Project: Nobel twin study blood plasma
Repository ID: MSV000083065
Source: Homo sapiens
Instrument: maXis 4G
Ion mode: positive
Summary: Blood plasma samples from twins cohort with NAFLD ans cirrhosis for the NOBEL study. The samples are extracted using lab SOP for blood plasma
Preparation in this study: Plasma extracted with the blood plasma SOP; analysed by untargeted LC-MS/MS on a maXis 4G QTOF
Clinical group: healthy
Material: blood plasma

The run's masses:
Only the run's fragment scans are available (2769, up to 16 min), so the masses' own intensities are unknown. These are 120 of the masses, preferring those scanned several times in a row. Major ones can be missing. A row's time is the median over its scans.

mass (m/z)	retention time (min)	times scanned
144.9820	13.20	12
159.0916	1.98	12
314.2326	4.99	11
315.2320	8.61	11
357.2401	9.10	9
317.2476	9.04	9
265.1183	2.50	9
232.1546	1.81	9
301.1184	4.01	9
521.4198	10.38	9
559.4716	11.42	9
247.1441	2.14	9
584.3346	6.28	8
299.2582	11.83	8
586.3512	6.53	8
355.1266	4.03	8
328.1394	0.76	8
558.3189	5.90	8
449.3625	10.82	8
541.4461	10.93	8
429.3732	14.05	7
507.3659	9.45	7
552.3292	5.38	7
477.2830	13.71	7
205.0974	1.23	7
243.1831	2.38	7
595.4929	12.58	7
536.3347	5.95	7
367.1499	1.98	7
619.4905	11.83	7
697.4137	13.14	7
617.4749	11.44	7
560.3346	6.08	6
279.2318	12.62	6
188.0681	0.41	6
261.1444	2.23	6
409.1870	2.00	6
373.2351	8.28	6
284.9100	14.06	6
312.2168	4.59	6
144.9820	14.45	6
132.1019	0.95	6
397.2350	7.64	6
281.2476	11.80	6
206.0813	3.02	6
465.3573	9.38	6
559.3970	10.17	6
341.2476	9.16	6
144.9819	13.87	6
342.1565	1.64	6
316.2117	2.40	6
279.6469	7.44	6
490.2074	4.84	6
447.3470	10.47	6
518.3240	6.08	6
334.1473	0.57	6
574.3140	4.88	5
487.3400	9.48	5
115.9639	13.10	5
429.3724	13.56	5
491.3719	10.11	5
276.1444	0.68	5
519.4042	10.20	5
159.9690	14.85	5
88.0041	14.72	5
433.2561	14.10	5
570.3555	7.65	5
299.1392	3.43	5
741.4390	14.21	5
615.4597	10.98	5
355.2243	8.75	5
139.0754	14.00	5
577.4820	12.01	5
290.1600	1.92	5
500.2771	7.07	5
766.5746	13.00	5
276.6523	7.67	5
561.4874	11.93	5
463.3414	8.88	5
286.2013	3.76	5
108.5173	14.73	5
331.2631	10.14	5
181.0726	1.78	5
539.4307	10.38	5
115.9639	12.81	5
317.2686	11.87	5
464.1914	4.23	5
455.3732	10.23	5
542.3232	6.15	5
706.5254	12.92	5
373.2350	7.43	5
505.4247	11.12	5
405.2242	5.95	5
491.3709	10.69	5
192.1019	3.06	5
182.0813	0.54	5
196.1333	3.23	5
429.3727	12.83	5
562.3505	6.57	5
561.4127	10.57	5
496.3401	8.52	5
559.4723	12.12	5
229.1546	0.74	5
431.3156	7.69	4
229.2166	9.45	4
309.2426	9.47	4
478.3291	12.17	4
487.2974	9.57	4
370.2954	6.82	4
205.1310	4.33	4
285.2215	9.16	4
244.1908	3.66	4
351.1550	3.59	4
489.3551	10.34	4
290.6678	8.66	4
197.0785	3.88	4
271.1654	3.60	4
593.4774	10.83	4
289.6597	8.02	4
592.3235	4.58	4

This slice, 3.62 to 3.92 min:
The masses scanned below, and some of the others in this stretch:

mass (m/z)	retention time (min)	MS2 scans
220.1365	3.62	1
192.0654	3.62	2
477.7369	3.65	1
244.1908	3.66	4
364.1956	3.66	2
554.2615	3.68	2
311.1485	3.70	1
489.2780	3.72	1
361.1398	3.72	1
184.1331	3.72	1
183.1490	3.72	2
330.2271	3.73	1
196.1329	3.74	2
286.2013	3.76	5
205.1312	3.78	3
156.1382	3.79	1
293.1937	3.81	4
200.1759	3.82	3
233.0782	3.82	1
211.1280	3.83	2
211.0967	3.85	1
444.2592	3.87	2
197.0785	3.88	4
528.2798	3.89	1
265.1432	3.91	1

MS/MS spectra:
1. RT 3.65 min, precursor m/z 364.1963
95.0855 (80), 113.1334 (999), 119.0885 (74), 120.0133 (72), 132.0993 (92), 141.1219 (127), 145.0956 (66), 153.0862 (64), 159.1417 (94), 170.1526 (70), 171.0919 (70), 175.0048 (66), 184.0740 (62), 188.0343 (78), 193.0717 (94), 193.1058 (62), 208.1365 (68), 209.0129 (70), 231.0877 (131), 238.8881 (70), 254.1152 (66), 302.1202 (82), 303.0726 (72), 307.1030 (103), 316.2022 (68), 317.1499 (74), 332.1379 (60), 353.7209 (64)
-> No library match. No formula scored well. Small ions: 171.0919 C11H11N2+, 95.0855 C7H11+.

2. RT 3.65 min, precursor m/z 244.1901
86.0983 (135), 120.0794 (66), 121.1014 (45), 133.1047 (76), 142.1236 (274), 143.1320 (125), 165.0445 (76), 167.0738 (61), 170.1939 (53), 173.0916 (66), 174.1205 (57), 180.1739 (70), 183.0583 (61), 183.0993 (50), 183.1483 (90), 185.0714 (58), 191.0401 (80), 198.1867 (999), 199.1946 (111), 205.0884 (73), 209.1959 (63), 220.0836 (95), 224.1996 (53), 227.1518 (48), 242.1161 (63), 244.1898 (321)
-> Tentative composition C13H26NO3+.

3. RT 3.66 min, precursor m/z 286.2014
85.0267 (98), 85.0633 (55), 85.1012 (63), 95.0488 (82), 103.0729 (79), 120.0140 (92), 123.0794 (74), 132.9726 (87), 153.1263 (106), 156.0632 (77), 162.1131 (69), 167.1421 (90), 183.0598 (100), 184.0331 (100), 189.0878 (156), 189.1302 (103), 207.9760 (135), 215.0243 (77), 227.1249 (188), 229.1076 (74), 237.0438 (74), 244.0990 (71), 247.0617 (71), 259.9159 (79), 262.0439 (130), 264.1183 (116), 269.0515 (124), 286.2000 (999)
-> Tentative composition C15H28NO4+. Some main peaks are unassigned, so the spectrum may be mixed.

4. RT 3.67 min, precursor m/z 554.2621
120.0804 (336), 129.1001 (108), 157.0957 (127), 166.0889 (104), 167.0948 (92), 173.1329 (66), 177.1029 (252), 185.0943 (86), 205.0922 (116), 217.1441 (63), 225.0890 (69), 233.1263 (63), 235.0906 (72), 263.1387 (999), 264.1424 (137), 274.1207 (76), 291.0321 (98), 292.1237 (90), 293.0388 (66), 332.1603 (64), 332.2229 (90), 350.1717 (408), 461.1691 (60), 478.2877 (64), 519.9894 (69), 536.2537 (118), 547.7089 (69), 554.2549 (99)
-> Tentative composition C28H36N5O7+. A better scan would help confirm this. Estimated probability 0.84.
Peak assignments: 554.2549: C28H36N5O7+ (precursor) | 461.1691: C26H25N2O6+ | 332.2229: C20H30NO3+ | 332.1603: C17H22N3O4+ | 292.1237: C9H18N5O6+ | 263.1387: C14H19N2O3+ | 205.0922: C6H13N4O4+ | 177.1029: C10H13N2O+ | 173.1329: C13H17+ | 120.0804: C8H10N+

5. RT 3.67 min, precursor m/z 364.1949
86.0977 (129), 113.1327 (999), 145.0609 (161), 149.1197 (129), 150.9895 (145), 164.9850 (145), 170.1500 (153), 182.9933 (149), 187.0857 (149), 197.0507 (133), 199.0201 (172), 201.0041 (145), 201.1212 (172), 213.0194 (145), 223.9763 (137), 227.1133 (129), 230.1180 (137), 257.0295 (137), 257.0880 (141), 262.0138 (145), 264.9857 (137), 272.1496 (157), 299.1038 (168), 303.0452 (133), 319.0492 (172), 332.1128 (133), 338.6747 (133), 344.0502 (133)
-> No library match. No formula scored well. Small ions: 145.0609 C5H9N2O3+, 113.1327 C8H17+.

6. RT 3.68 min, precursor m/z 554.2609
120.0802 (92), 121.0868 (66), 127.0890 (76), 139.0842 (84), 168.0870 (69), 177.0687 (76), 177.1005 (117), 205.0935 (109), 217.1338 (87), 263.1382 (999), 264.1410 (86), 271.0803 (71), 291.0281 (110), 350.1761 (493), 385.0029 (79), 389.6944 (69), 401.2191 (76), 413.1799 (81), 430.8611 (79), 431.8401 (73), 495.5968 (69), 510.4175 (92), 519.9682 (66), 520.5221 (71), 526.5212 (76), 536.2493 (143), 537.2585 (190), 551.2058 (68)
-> Ion formula C28H36N5O7+; adduct and structure open. Estimated probability 0.93.
Peak assignments: 537.2585: C28H35N5O6+• | 536.2493: C28H34N5O6+ (loss of H2O) | 413.1799: C21H25N4O5+ | 350.1761: C22H24NO3+ | 271.0803: C12H15O7+ | 263.1382: C14H19N2O3+ | 217.1338: C13H17N2O+ | 205.0935: C6H13N4O4+ | 177.1005: C8H11N5+• | 177.0687: C14H9+ | 120.0802: C8H10N+

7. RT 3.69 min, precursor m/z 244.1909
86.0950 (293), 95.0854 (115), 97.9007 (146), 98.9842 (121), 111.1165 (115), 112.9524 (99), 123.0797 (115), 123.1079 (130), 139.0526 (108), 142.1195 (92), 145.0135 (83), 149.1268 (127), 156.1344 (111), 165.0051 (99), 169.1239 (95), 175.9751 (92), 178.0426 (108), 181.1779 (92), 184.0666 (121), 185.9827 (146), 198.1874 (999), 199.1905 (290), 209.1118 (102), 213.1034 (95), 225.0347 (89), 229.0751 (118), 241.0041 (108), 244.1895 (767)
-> Ion formula C13H26NO3+; adduct and structure open.

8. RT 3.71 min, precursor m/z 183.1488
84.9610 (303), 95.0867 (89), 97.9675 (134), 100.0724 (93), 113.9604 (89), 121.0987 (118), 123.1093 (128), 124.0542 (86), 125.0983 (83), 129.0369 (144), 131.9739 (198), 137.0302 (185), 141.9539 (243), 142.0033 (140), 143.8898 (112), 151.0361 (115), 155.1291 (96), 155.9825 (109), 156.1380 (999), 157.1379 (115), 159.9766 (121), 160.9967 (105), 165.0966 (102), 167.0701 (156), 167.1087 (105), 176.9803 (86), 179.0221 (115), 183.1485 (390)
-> Ion formula C10H19N2O+; adduct and structure open. A better scan would help confirm this. Some main peaks are unassigned, so the spectrum may be mixed.

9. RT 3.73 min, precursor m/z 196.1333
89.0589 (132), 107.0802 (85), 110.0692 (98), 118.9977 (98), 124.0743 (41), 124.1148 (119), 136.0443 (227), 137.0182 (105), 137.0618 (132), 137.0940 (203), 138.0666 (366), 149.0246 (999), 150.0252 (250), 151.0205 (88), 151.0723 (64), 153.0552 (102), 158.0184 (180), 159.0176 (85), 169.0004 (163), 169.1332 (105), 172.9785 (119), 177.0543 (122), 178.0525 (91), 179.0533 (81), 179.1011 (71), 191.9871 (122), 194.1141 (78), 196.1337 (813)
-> Tentative composition C11H18NO2+. Some main peaks are unassigned, so the spectrum may be mixed.

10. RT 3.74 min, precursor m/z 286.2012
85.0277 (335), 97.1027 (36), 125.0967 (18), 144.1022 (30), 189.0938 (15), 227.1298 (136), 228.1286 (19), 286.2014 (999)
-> Ion formula C15H28NO4+; adduct and structure open. Estimated probability 1.00. Likely class: Fatty Acyls.
Peak assignments: 286.2014: C15H28NO4+ (precursor) | 144.1022: C7H14NO2+ | 125.0967: C8H13O+ | 85.0277: C4H5O2+

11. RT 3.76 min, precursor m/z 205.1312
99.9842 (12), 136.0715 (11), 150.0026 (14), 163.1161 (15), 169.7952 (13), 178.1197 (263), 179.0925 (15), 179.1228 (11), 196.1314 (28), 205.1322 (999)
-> Ion formula C10H18N2NaO+; adduct and structure open. A better scan would help confirm this. Estimated probability 0.92.
Peak assignments: 205.1322: C10H18N2NaO+ (precursor) | 178.1197: C9H17NNaO+ (loss of HCN)

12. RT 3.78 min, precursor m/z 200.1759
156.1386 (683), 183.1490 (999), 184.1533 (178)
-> Ion formula C10H22N3O+; adduct and structure open. A better scan would help confirm this. Estimated probability 0.98.
Peak assignments: 183.1490: C10H19N2O+ (loss of NH3) | 156.1386: C9H18NO+ (loss of CH4N2)
Structure candidates for C10H18N2O [M+NH4]+, most likely first: N-(1-cyano-2-methylpropyl)-2,2-dimethylpropanamide, CC(C)C(C#N)NC(=O)C(C)(C)C 0.09 | N-(2-cyanobutan-2-yl)-2,2-dimethylpropanamide, CCC(C)(C#N)NC(=O)C(C)(C)C 0.09 | N-(1-cyanobutyl)-2,2-dimethylpropanamide, CCCC(C#N)NC(=O)C(C)(C)C 0.05 | N-(1-cyano-2-methylpropyl)-3-methylbutanamide, CC(C)CC(=O)NC(C#N)C(C)C 0.04 | other 0.73

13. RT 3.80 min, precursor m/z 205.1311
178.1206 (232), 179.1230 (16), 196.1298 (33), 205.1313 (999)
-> Ion formula C10H18N2NaO+; adduct and structure open. Estimated probability 0.94.
Peak assignments: 205.1313: C10H18N2NaO+ (precursor) | 178.1206: C9H17NNaO+ (loss of HCN)

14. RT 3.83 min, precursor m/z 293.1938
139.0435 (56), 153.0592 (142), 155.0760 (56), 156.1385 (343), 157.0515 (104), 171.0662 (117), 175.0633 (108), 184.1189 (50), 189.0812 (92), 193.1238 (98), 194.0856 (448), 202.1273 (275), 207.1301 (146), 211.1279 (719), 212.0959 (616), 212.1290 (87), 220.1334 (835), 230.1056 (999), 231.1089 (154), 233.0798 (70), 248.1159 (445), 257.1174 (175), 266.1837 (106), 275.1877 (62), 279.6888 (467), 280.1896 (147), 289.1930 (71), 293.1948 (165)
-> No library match. No formula scored well. Precursor loses HCN to 266.1837. Small ions: 156.1385 C9H18NO+.

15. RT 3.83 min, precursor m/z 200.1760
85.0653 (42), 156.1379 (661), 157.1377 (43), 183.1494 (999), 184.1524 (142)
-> Ion formula C10H22N3O+; adduct and structure open. A better scan would help confirm this. Estimated probability 0.98.
Peak assignments: 183.1494: C10H19N2O+ (loss of NH3) | 156.1379: C9H18NO+ (loss of CH4N2) | 85.0653: C5H9O+
Structure candidates for C10H18N2O [M+NH4]+, most likely first: N-(1-cyano-2-methylpropyl)-2,2-dimethylpropanamide, CC(C)C(C#N)NC(=O)C(C)(C)C 0.09 | N-(2-cyanobutan-2-yl)-2,2-dimethylpropanamide, CCC(C)(C#N)NC(=O)C(C)(C)C 0.09 | N-(1-cyanobutyl)-2,2-dimethylpropanamide, CCCC(C#N)NC(=O)C(C)(C)C 0.05 | N-(1-cyano-2-methylpropyl)-3-methylbutanamide, CC(C)CC(=O)NC(C#N)C(C)C 0.04 | other 0.73

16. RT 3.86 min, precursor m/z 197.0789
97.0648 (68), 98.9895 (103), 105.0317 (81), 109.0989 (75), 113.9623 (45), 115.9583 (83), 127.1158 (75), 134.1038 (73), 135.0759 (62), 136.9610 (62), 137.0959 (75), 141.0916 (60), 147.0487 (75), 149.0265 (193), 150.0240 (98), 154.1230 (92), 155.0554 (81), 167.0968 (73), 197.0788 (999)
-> Tentative composition C8H14NaO4+. This ion alone may not settle the call.

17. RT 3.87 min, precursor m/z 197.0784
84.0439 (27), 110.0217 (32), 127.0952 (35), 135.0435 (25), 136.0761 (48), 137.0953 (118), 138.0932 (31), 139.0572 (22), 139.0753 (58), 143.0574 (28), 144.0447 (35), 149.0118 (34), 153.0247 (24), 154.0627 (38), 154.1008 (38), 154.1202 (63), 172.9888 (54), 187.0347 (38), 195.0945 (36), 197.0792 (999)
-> Ion formula C8H14NaO4+; adduct and structure open. This ion alone may not settle the call.

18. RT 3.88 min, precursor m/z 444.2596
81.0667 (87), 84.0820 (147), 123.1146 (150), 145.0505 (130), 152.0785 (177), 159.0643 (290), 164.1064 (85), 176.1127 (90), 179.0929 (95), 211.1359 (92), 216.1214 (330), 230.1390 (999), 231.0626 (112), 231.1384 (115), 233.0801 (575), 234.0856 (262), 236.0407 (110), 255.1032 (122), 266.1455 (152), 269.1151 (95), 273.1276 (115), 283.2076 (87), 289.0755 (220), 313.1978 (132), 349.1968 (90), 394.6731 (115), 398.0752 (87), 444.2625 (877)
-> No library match. No formula scored well. Small ions: 145.0505 C7H5N4+.

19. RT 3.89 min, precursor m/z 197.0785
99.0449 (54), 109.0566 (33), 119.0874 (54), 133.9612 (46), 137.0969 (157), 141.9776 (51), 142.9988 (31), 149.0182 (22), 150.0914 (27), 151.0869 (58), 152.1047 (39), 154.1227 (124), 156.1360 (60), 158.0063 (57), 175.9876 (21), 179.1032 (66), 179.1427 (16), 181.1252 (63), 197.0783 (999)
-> Ion formula C8H14NaO4+; adduct and structure open. This ion alone may not settle the call.

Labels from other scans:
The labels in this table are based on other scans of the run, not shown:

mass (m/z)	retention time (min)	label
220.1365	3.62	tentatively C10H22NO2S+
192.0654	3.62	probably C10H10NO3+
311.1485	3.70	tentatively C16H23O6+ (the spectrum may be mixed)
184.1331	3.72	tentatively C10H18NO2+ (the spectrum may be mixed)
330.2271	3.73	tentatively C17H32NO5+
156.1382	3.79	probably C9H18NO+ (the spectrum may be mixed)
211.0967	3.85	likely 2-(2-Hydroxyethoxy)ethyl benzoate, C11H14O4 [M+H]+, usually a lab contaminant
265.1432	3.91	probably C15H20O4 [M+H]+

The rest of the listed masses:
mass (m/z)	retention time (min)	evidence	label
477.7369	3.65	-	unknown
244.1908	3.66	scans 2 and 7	tentatively C13H26NO3+
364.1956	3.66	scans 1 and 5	unknown
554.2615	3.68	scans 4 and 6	tentatively C28H36N5O7+
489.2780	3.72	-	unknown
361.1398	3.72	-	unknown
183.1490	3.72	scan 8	probably C10H19N2O+ (the spectrum may be mixed)
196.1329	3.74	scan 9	tentatively C11H18NO2+ (the spectrum may be mixed)
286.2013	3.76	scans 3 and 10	tentatively C15H28NO4+ (the spectrum may be mixed)
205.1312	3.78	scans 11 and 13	probably C10H18N2NaO+
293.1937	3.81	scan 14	unknown
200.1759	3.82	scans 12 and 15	probably C10H22N3O+
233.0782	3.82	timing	probably [M+Na]+ of the molecule that gives 211.0967 (likely 2-(2-Hydroxyethoxy)ethyl benzoate), usually a lab contaminant
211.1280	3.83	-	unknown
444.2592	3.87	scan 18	unknown
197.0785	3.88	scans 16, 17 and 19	tentatively C8H14NaO4+
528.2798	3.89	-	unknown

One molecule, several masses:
- At 3.85 min, 2 masses probably come from one molecule, likely 2-(2-Hydroxyethoxy)ethyl benzoate (C11H14O4), usually a lab contaminant: 211.0967 [M+H]+ and 233.0782 [M+Na]+.